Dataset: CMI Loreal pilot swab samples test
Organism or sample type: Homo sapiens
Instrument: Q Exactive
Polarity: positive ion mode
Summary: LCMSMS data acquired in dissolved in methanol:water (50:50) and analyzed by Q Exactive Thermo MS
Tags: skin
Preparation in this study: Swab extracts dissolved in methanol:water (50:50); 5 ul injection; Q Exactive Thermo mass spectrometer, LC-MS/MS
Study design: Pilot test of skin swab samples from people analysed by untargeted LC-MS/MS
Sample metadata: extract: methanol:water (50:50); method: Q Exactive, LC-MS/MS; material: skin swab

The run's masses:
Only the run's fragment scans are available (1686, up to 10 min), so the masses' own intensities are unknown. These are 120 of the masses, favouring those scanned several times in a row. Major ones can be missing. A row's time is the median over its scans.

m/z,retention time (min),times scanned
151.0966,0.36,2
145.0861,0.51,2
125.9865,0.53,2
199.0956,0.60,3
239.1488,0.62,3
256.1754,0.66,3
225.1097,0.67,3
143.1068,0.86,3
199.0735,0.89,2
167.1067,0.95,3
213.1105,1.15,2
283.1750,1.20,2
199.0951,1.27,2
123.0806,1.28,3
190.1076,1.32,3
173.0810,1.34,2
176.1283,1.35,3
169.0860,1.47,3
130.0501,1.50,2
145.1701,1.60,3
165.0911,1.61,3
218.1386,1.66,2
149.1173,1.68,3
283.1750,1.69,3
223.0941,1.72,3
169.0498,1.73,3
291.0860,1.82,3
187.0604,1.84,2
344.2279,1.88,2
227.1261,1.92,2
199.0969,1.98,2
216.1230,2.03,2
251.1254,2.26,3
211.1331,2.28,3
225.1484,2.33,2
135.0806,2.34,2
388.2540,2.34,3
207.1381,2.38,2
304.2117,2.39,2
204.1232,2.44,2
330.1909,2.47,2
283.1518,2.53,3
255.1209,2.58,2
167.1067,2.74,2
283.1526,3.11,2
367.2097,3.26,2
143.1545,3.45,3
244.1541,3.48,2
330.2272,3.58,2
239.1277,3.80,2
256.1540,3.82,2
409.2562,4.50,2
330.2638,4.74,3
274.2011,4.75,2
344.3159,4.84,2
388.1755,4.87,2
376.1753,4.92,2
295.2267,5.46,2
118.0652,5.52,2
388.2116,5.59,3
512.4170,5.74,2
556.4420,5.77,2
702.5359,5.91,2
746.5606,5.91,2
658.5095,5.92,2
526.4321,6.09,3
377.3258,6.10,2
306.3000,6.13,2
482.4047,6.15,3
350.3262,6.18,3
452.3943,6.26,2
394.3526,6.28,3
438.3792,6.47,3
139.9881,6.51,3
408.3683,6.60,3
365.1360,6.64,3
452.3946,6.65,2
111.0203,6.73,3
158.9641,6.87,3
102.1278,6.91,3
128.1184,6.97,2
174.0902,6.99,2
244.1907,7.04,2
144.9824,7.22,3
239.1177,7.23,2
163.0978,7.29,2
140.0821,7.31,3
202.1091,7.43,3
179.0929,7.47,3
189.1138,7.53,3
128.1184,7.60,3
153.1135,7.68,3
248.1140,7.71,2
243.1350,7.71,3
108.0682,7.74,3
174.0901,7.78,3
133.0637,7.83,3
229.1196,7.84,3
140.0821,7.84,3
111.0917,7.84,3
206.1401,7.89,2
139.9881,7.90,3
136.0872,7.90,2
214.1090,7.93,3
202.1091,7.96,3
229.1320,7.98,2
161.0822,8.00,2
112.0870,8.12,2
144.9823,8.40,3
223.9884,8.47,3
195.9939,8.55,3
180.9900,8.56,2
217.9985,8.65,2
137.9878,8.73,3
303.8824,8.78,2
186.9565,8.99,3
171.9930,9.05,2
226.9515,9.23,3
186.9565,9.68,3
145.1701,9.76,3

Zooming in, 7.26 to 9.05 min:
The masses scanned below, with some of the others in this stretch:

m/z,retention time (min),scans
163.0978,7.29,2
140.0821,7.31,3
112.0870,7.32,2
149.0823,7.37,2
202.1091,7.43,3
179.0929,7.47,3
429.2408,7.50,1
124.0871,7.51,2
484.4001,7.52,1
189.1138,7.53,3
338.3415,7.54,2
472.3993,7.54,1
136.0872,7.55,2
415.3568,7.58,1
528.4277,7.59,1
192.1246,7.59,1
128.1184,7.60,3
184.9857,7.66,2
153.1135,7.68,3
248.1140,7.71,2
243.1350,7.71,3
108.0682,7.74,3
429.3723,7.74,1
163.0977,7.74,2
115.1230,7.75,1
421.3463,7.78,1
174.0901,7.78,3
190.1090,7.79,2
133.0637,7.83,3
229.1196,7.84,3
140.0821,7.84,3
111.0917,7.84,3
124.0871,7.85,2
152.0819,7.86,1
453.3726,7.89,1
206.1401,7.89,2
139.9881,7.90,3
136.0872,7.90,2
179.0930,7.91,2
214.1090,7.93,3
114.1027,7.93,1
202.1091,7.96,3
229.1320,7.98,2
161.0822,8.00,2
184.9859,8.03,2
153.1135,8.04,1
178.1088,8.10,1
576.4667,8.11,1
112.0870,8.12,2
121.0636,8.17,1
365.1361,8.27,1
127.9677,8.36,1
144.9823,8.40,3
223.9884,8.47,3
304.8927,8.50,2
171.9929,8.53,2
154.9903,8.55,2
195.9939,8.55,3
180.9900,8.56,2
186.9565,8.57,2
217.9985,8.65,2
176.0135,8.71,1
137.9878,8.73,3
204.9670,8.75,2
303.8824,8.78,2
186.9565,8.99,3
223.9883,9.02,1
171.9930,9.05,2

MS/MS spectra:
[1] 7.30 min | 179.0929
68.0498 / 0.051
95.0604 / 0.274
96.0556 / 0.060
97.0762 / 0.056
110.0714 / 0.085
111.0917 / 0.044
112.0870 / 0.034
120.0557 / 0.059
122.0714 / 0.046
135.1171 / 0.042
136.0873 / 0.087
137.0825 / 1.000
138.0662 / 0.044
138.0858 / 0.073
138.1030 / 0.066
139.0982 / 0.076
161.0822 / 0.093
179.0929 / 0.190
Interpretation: The ion is C8H11N4O+.
Fragment ions:
- 68.0498: C4H6N+ loss of C4H5N3O
- 95.0604: C5H7N2+ loss of C3H4N2O
- 96.0556: C4H6N3+ loss of C4H5NO
- 97.0762: C5H9N2+ loss of C3H2N2O
- 110.0714: C5H8N3+ loss of C3H3NO
- 111.0917: C6H11N2+ loss of C2N2O
- 120.0557: C6H6N3+ loss of C2H5NO
- 122.0714: C6H8N3+ loss of C2H3NO
- 136.0873: C7H10N3+ loss of HNCO
- 137.0825: C6H9N4+ loss of C2H2O
- 138.0662: C6H8N3O+ loss of C2H3N
- 161.0822: C8H9N4+ loss of H2O
- 179.0929: C8H11N4O+ precursor

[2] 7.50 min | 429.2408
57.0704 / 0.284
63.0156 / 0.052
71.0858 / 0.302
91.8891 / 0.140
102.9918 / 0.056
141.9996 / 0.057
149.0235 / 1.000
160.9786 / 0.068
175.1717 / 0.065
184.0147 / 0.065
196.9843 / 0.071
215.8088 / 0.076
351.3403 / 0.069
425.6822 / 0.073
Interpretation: Small ions: 71.0858 C5H11+, 57.0704 C4H9+. No formula scored well. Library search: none.

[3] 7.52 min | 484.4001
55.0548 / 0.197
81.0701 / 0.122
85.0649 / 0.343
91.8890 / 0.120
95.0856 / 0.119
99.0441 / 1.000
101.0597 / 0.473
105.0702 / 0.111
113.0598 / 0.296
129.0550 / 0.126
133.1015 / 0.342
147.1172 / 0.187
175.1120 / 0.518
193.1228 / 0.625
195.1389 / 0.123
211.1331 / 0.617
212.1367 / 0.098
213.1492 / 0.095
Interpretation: Ion C28H54NO5+, likely [M+NH4]+ of C28H50O5; structure open.
Fragment ions:
- 55.0548: C4H7+
- 81.0701: C6H9+
- 85.0649: C5H9O+
- 95.0856: C7H11+
- 99.0441: C5H7O2+
- 101.0597: C5H9O2+
- 105.0702: C8H9+
- 113.0598: C6H9O2+
- 129.0550: C6H9O3+
- 133.1015: C10H13+
- 147.1172: C11H15+
- 175.1120: C12H15O+
- 193.1228: C12H17O2+
- 195.1389: C12H19O2+
- 211.1331: C12H19O3+
- 213.1492: C12H21O3+

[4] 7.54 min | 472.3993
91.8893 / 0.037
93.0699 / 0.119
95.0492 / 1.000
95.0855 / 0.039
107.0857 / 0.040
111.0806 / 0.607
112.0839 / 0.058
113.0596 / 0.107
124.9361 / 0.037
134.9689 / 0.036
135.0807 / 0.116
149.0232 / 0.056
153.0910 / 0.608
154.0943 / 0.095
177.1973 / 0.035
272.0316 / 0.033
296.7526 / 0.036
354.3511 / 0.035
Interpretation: The ion is C27H54NO5+. Likely class: Fatty Acyls. A better scan would help confirm this.
Fragment ions:
- 93.0699: C7H9+
- 95.0492: C6H7O+
- 107.0857: C8H11+
- 111.0806: C7H11O+
- 113.0596: C6H9O2+
- 135.0807: C9H11O+
- 153.0910: C9H13O2+

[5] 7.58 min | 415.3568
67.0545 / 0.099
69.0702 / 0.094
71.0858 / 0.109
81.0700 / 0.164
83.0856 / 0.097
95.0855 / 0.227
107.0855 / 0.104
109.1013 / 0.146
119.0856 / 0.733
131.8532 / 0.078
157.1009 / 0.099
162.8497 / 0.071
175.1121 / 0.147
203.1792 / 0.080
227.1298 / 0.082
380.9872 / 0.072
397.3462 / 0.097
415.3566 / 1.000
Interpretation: The ion is C28H47O2+. Likely class: Steroids and steroid derivatives.
Fragment ions:
- 67.0545: C5H7+
- 69.0702: C5H9+
- 71.0858: C5H11+
- 81.0700: C6H9+
- 83.0856: C6H11+
- 95.0855: C7H11+
- 107.0855: C8H11+
- 109.1013: C8H13+
- 119.0856: C9H11+
- 157.1009: C12H13+
- 175.1121: C12H15O+
- 203.1792: C15H23+
- 397.3462: C28H45O+ loss of H2O
- 415.3566: C28H47O2+ precursor

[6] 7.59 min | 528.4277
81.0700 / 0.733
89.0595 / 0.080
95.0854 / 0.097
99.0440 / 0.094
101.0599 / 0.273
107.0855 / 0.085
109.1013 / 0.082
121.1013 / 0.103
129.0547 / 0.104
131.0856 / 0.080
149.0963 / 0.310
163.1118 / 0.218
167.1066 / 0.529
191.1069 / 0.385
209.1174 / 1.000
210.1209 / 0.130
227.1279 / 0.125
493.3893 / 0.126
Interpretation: Ion C30H58NO6+, likely [M+NH4]+ of C30H54O6; structure open.
Fragment ions:
- 81.0700: C6H9+
- 95.0854: C7H11+
- 99.0440: C5H7O2+
- 101.0599: C5H9O2+
- 107.0855: C8H11+
- 109.1013: C8H13+
- 121.1013: C9H13+
- 129.0547: C6H9O3+
- 131.0856: C10H11+
- 149.0963: C10H13O+
- 163.1118: C11H15O+
- 167.1066: C10H15O2+
- 191.1069: C12H15O2+
- 209.1174: C12H17O3+
- 227.1279: C12H19O4+
- 493.3893: C30H53O5+ loss of H2O + NH3

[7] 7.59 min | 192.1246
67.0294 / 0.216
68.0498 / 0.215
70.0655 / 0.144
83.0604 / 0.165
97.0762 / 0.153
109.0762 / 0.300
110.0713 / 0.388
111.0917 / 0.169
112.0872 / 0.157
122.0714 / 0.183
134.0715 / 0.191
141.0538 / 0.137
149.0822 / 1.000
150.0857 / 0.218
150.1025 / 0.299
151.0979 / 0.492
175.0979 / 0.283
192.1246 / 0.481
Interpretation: The ion is C9H14N5+.
Fragment ions:
- 67.0294: C3H3N2+ loss of C6H11N3
- 68.0498: C4H6N+ loss of C5H8N4
- 70.0655: C4H8N+ loss of C5H6N4
- 83.0604: C4H7N2+ loss of C5H7N3
- 97.0762: C5H9N2+ loss of C4H5N3
- 109.0762: C6H9N2+ loss of C3H5N3
- 110.0713: C5H8N3+ loss of C4H6N2
- 111.0917: C6H11N2+ loss of C3H3N3
- 112.0872: C5H10N3+ loss of C4H4N2
- 122.0714: C6H8N3+ loss of C3H6N2
- 134.0715: C7H8N3+ loss of C2H6N2
- 149.0822: C7H9N4+ loss of C2H5N
- 150.1025: C8H12N3+ loss of CH2N2
- 151.0979: C7H11N4+ loss of C2H3N
- 175.0979: C9H11N4+ loss of NH3
- 192.1246: C9H14N5+ precursor

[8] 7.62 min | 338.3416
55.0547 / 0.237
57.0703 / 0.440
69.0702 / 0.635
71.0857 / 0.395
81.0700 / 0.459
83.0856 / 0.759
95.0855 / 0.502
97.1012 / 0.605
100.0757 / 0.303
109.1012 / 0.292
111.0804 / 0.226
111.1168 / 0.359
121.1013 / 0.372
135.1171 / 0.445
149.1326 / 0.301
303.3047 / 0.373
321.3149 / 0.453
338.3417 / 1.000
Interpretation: Ion C22H44NO+, likely [M+H]+ of C22H43NO; structure open. Likely class: Fatty Acyls.
Fragment ions:
- 55.0547: C4H7+
- 57.0703: C4H9+
- 69.0702: C5H9+
- 71.0857: C5H11+
- 81.0700: C6H9+
- 83.0856: C6H11+
- 95.0855: C7H11+
- 97.1012: C7H13+
- 100.0757: C5H10NO+
- 109.1012: C8H13+
- 111.0804: C7H11O+
- 111.1168: C8H15+
- 121.1013: C9H13+
- 135.1171: C10H15+
- 149.1326: C11H17+
- 303.3047: C22H39+ loss of H2O + NH3
- 321.3149: C22H41O+ loss of NH3
- 338.3417: C22H44NO+ precursor

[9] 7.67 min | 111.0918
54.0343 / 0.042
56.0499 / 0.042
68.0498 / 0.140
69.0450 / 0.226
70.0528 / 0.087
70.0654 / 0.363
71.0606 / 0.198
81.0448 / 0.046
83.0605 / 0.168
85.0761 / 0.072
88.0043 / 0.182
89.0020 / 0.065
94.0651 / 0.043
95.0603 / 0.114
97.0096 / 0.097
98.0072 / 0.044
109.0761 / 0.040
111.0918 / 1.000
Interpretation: The ion is C6H11N2+.
Fragment ions:
- 54.0343: C3H4N+ loss of C3H7N
- 56.0499: C3H6N+ loss of C3H5N
- 68.0498: C4H6N+ loss of C2H5N
- 69.0450: C3H5N2+ loss of C3H6
- 70.0654: C4H8N+ loss of C2H3N
- 71.0606: C3H7N2+ loss of C3H4
- 81.0448: C4H5N2+ loss of C2H6
- 83.0605: C4H7N2+ loss of C2H4
- 85.0761: C4H9N2+ loss of C2H2
- 94.0651: C6H8N+ loss of NH3
- 95.0603: C5H7N2+ loss of CH4
- 111.0918: C6H11N2+ precursor

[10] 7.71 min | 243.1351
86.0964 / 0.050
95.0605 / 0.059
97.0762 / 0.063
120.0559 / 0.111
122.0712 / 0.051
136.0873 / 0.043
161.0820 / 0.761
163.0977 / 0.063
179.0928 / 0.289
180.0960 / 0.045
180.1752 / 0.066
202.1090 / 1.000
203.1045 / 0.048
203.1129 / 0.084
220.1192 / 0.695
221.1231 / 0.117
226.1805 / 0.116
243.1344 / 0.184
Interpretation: The ion is C12H15N6+. This ion alone may not settle the call.
Fragment ions:
- 95.0605: C5H7N2+ loss of C7H8N4
- 97.0762: C5H9N2+ loss of C7H6N4
- 120.0559: C6H6N3+ loss of C6H9N3
- 122.0712: C6H8N3+ loss of C6H7N3
- 136.0873: C7H10N3+ loss of C5H5N3
- 161.0820: C8H9N4+ loss of C4H6N2
- 163.0977: C8H11N4+ loss of C4H4N2
- 202.1090: C10H12N5+ loss of C2H3N
- 203.1045: C9H11N6+ loss of C3H4
- 243.1344: C12H15N6+ precursor

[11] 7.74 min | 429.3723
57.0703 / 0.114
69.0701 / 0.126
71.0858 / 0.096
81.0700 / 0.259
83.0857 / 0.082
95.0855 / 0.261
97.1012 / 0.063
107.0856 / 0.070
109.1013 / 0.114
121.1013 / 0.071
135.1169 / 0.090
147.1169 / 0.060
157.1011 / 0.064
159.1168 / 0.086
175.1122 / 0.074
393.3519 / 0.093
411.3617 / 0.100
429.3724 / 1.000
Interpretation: Ion C29H49O2+, likely [M+H]+ of C29H48O2; structure open. Likely class: Steroids and steroid derivatives.
Chance of each structure for C29H48O2 [M+H]+:
- CCC(CCC(C)C1CCC2C3C(=O)C=C4CC(O)CCC4(C)C3CCC12C)C(C)C, p=0.46
- Stigmastane-3,6-dione, CCC(CCC(C)C1CCC2C3CC(=O)C4CC(=O)CCC4(C)C3CCC12C)C(C)C, p=0.08
- CCC(CCC(C)C1CCC2C3C(C=O)=C4CC(O)CCC4(C)C3CCC12C)C(C)C, p=0.04
- CCC(CCC(C)C1CCC2C3C(=O)C(=O)C4CCCCC4(C)C3CCC12C)C(C)C, p=0.03
- none of these, p=0.39
Fragment ions:
- 57.0703: C4H9+
- 69.0701: C5H9+
- 71.0858: C5H11+
- 81.0700: C6H9+
- 83.0857: C6H11+
- 95.0855: C7H11+
- 97.1012: C7H13+
- 107.0856: C8H11+
- 109.1013: C8H13+
- 121.1013: C9H13+
- 135.1169: C10H15+
- 147.1169: C11H15+
- 157.1011: C12H13+
- 159.1168: C12H15+
- 175.1122: C12H15O+
- 393.3519: C29H45+ loss of 2 H2O
- 411.3617: C29H47O+ loss of H2O
- 429.3724: C29H49O2+ precursor

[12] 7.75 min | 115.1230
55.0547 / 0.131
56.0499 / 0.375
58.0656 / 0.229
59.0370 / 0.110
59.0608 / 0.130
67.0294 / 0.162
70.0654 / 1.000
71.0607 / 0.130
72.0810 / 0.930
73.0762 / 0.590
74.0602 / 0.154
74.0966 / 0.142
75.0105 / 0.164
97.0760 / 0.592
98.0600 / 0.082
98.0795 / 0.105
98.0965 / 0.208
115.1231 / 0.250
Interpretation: Ion C6H15N2+, likely [M+H]+ of C6H14N2; structure open.
Fragment ions:
- 55.0547: C4H7+ loss of C2H8N2
- 56.0499: C3H6N+ loss of C3H9N
- 58.0656: C3H8N+ loss of C3H7N
- 59.0608: C2H7N2+ loss of C4H8
- 70.0654: C4H8N+ loss of C2H7N
- 71.0607: C3H7N2+ loss of C3H8
- 72.0810: C4H10N+ loss of C2H5N
- 73.0762: C3H9N2+ loss of C3H6
- 74.0966: C4H12N+ loss of C2H3N
- 98.0965: C6H12N+ loss of NH3
- 115.1231: C6H15N2+ precursor

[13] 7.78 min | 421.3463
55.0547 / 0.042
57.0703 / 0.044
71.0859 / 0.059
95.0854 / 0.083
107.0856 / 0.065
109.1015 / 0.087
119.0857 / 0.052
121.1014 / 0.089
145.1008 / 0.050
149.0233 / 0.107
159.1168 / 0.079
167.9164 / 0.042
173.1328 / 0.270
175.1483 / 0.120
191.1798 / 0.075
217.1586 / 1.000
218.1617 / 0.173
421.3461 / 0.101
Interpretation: The ion is C30H45O+.
Fragment ions:
- 55.0547: C4H7+
- 57.0703: C4H9+
- 71.0859: C5H11+
- 95.0854: C7H11+
- 107.0856: C8H11+
- 109.1015: C8H13+
- 119.0857: C9H11+
- 121.1014: C9H13+
- 145.1008: C11H13+
- 159.1168: C12H15+
- 173.1328: C13H17+
- 175.1483: C13H19+
- 191.1798: C14H23+
- 217.1586: C15H21O+
- 421.3461: C30H45O+ precursor

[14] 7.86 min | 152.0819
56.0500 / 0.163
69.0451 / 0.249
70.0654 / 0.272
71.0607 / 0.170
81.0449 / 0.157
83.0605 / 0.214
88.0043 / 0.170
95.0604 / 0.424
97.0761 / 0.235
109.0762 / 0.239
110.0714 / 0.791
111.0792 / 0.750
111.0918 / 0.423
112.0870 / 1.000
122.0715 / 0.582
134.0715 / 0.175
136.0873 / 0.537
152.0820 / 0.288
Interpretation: The ion is C7H10N3O+.
Fragment ions:
- 56.0500: C3H6N+ loss of C4H4N2O
- 69.0451: C3H5N2+ loss of C4H5NO
- 70.0654: C4H8N+ loss of C3H2N2O
- 71.0607: C3H7N2+ loss of C4H3NO
- 81.0449: C4H5N2+ loss of C3H5NO
- 83.0605: C4H7N2+ loss of C3H3NO
- 95.0604: C5H7N2+ loss of C2H3NO
- 97.0761: C5H9N2+ loss of C2HNO
- 109.0762: C6H9N2+ loss of HNCO
- 110.0714: C5H8N3+ loss of C2H2O
- 122.0715: C6H8N3+ loss of CH2O
- 134.0715: C7H8N3+ loss of H2O
- 152.0820: C7H10N3O+ precursor

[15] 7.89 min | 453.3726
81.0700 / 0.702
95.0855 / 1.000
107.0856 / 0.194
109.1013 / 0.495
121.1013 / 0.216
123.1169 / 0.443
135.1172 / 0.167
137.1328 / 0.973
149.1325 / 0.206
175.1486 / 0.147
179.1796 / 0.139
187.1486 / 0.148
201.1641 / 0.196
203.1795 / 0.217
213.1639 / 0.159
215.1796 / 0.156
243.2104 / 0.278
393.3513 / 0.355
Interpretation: The ion is C31H49O2+.
Fragment ions:
- 81.0700: C6H9+
- 95.0855: C7H11+
- 107.0856: C8H11+
- 109.1013: C8H13+
- 121.1013: C9H13+
- 123.1169: C9H15+
- 135.1172: C10H15+
- 137.1328: C10H17+
- 149.1325: C11H17+
- 175.1486: C13H19+
- 179.1796: C13H23+
- 187.1486: C14H19+
- 201.1641: C15H21+
- 203.1795: C15H23+
- 213.1639: C16H21+
- 215.1796: C16H23+
- 243.2104: C18H27+
- 393.3513: C29H45+ loss of C2H4O2

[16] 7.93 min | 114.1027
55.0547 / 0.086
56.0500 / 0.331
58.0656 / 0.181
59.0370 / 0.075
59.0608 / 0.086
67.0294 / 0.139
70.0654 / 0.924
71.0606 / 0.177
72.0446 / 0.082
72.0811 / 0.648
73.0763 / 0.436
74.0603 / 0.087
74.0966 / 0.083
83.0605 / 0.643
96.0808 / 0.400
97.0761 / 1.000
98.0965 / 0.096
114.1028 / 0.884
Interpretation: The ion is C5H12N3+.
Fragment ions:
- 55.0547: C4H7+ loss of CH5N3
- 56.0500: C3H6N+ loss of C2H6N2
- 58.0656: C3H8N+ loss of C2H4N2
- 59.0608: C2H7N2+ loss of C3H5N
- 70.0654: C4H8N+ loss of CH4N2
- 71.0606: C3H7N2+ loss of C2H5N
- 72.0811: C4H10N+ loss of CH2N2
- 73.0763: C3H9N2+ loss of C2H3N
- 74.0966: C4H12N+ loss of CN2
- 83.0605: C4H7N2+ loss of CH5N
- 97.0761: C5H9N2+ loss of NH3
- 114.1028: C5H12N3+ precursor

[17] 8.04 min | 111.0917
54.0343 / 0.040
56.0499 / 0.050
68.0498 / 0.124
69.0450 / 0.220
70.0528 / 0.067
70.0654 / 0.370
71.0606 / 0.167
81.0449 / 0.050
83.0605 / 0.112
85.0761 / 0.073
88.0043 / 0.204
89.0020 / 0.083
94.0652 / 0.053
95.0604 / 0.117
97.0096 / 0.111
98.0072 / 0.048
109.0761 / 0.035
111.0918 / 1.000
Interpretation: The ion is C6H11N2+.
Fragment ions:
- 54.0343: C3H4N+ loss of C3H7N
- 56.0499: C3H6N+ loss of C3H5N
- 68.0498: C4H6N+ loss of C2H5N
- 69.0450: C3H5N2+ loss of C3H6
- 70.0654: C4H8N+ loss of C2H3N
- 71.0606: C3H7N2+ loss of C3H4
- 81.0449: C4H5N2+ loss of C2H6
- 83.0605: C4H7N2+ loss of C2H4
- 85.0761: C4H9N2+ loss of C2H2
- 94.0652: C6H8N+ loss of NH3
- 95.0604: C5H7N2+ loss of CH4
- 111.0918: C6H11N2+ precursor

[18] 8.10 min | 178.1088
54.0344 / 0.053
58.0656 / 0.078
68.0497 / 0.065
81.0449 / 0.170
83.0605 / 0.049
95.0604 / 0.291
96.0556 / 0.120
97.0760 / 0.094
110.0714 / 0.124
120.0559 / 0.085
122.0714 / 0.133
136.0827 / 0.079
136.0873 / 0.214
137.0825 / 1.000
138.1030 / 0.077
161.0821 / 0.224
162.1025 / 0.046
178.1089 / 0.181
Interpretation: The ion is C8H12N5+.
Fragment ions:
- 54.0344: C3H4N+ loss of C5H8N4
- 58.0656: C3H8N+ loss of C5H4N4
- 68.0497: C4H6N+ loss of C4H6N4
- 81.0449: C4H5N2+ loss of C4H7N3
- 83.0605: C4H7N2+ loss of C4H5N3
- 95.0604: C5H7N2+ loss of C3H5N3
- 96.0556: C4H6N3+ loss of C4H6N2
- 97.0760: C5H9N2+ loss of C3H3N3
- 110.0714: C5H8N3+ loss of C3H4N2
- 120.0559: C6H6N3+ loss of C2H6N2
- 122.0714: C6H8N3+ loss of C2H4N2
- 136.0873: C7H10N3+ loss of CH2N2
- 137.0825: C6H9N4+ loss of C2H3N
- 138.1030: C7H12N3+ loss of CN2
- 161.0821: C8H9N4+ loss of NH3
- 178.1089: C8H12N5+ precursor

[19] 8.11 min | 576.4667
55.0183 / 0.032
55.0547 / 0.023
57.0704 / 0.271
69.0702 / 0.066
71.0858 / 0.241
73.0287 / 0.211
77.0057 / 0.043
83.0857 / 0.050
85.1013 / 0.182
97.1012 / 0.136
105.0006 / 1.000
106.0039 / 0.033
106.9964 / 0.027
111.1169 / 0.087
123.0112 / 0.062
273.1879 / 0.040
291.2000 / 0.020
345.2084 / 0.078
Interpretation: Ion C32H66NO5S+, likely [M+NH4]+ of C32H62O5S; structure open. Likely class: Carboxylic acids and derivatives.
Chance of each structure for C32H62O5S [M+NH4]+:
- CCCCCCCCCCCCCCOC(=O)CCS(=O)CCC(=O)OCCCCCCCCCCCC (in silico), p=0.20
- none of these, p=0.80
Fragment ions:
- 57.0704: C4H9+
- 69.0702: C5H9+
- 71.0858: C5H11+
- 73.0287: C3H5O2+
- 77.0057: C2H5OS+
- 83.0857: C6H11+
- 85.1013: C6H13+
- 97.1012: C7H13+
- 105.0006: C3H5O2S+
- 111.1169: C8H15+
- 123.0112: C3H7O3S+
- 273.1879: C15H29O2S+

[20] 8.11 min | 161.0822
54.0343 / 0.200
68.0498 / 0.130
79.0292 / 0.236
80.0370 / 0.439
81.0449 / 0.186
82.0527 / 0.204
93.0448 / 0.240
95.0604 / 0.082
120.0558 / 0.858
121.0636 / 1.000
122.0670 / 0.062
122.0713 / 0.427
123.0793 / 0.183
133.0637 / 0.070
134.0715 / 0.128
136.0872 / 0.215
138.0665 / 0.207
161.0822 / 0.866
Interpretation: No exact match. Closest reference: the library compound, CCc1noc(C2CN=CNC2)n1 ([M+H-H2O]+ 163.0978), shifted by -2.0157 (-H2). That gives C8H9N4+. The scaffold is a hypothesis.
Fragment ions:
- 54.0343: C3H4N+ loss of C5H5N3
- 79.0292: C4H3N2+ loss of C4H6N2
- 80.0370: C4H4N2+•
- 81.0449: C4H5N2+ loss of C4H4N2
- 93.0448: C5H5N2+ loss of C3H4N2
- 95.0604: C5H7N2+ loss of C3H2N2
- 120.0558: C6H6N3+ loss of C2H3N
- 121.0636: C6H7N3+•
- 122.0713: C6H8N3+ loss of C2HN
- 134.0715: C7H8N3+ loss of HCN
- 161.0822: C8H9N4+ precursor

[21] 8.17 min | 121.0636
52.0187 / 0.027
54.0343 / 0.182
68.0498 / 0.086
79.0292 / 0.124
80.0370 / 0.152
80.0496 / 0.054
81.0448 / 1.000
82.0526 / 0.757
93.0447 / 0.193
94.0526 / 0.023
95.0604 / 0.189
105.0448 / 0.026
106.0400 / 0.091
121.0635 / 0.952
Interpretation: Small ions: 106.0400 C5H4N3+, 93.0447 C5H5N2+, 81.0448 C4H5N2+, 80.0496 C5H6N+, 79.0292 C4H3N2+, 54.0343 C3H4N+. No formula scored well. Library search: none.

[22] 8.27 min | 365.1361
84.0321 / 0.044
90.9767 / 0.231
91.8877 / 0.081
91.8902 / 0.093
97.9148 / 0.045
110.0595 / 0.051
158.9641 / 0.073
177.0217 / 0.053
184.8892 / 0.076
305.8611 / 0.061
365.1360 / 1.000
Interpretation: The ion is C20H22NaO5+. This ion alone may not settle the call.

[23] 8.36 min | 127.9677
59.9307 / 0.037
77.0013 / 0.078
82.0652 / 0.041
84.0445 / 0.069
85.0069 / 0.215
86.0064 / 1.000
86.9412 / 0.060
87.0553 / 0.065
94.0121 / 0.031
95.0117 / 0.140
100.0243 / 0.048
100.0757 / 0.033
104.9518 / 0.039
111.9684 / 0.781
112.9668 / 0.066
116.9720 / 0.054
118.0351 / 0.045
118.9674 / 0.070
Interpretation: No formula scored well. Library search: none.

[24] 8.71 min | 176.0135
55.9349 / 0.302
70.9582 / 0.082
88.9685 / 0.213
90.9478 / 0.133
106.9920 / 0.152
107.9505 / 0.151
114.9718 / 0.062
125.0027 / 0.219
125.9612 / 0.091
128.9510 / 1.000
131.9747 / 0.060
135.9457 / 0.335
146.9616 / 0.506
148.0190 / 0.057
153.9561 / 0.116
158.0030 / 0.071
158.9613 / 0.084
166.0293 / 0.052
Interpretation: Likely inorganic or metal-containing ion.

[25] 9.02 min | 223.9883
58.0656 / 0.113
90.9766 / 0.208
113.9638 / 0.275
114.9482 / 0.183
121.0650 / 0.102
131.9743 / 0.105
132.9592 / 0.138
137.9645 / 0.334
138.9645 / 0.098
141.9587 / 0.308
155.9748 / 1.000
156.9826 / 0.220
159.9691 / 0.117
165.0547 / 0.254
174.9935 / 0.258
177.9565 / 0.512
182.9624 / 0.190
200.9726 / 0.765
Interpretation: Likely inorganic or metal-containing ion.

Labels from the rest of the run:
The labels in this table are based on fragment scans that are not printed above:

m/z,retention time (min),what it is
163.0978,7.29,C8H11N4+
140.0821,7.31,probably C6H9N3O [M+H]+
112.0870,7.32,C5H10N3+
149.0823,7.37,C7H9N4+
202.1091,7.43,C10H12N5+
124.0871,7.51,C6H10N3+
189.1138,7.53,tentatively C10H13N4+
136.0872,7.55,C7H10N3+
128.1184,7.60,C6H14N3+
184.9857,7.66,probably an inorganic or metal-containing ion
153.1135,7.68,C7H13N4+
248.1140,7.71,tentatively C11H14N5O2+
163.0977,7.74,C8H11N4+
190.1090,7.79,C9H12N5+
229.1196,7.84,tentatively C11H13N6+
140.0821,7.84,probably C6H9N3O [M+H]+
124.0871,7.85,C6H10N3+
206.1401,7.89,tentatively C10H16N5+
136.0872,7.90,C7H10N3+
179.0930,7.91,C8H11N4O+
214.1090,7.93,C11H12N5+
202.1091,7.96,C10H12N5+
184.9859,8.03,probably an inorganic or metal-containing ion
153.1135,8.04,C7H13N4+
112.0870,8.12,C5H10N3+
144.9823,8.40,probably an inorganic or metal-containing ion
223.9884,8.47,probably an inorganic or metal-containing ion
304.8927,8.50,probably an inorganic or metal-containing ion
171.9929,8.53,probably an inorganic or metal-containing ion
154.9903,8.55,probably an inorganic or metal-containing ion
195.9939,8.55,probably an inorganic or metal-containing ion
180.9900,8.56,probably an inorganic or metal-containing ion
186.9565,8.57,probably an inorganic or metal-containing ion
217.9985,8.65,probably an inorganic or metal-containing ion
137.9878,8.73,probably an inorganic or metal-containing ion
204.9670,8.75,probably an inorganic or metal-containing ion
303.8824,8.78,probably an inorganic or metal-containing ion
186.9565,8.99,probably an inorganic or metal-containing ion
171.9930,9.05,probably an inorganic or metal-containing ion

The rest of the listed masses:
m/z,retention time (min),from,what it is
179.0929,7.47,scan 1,C8H11N4O+
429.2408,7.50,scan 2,no label
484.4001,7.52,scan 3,probably C28H50O5 [M+NH4]+
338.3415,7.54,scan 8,probably C22H43NO [M+H]+
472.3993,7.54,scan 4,probably C27H54NO5+
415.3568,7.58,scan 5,C28H47O2+
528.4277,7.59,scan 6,probably C30H54O6 [M+NH4]+
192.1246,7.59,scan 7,C9H14N5+
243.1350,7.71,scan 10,probably C12H15N6+
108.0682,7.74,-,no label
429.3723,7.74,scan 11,probably C29H48O2 [M+H]+
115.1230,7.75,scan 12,probably C6H14N2 [M+H]+
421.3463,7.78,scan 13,C30H45O+
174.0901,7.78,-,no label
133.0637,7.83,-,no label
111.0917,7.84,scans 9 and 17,C6H11N2+
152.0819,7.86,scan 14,C7H10N3O+
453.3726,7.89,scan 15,C31H49O2+
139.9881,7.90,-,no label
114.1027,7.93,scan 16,C5H12N3+
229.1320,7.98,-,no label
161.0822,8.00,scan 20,C8H9N4+
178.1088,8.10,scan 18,C8H12N5+
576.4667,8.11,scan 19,probably C32H62O5S [M+NH4]+
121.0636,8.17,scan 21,no label
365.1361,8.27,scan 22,probably C20H22NaO5+
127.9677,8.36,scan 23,no label
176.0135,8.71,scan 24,probably an inorganic or metal-containing ion
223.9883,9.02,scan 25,probably an inorganic or metal-containing ion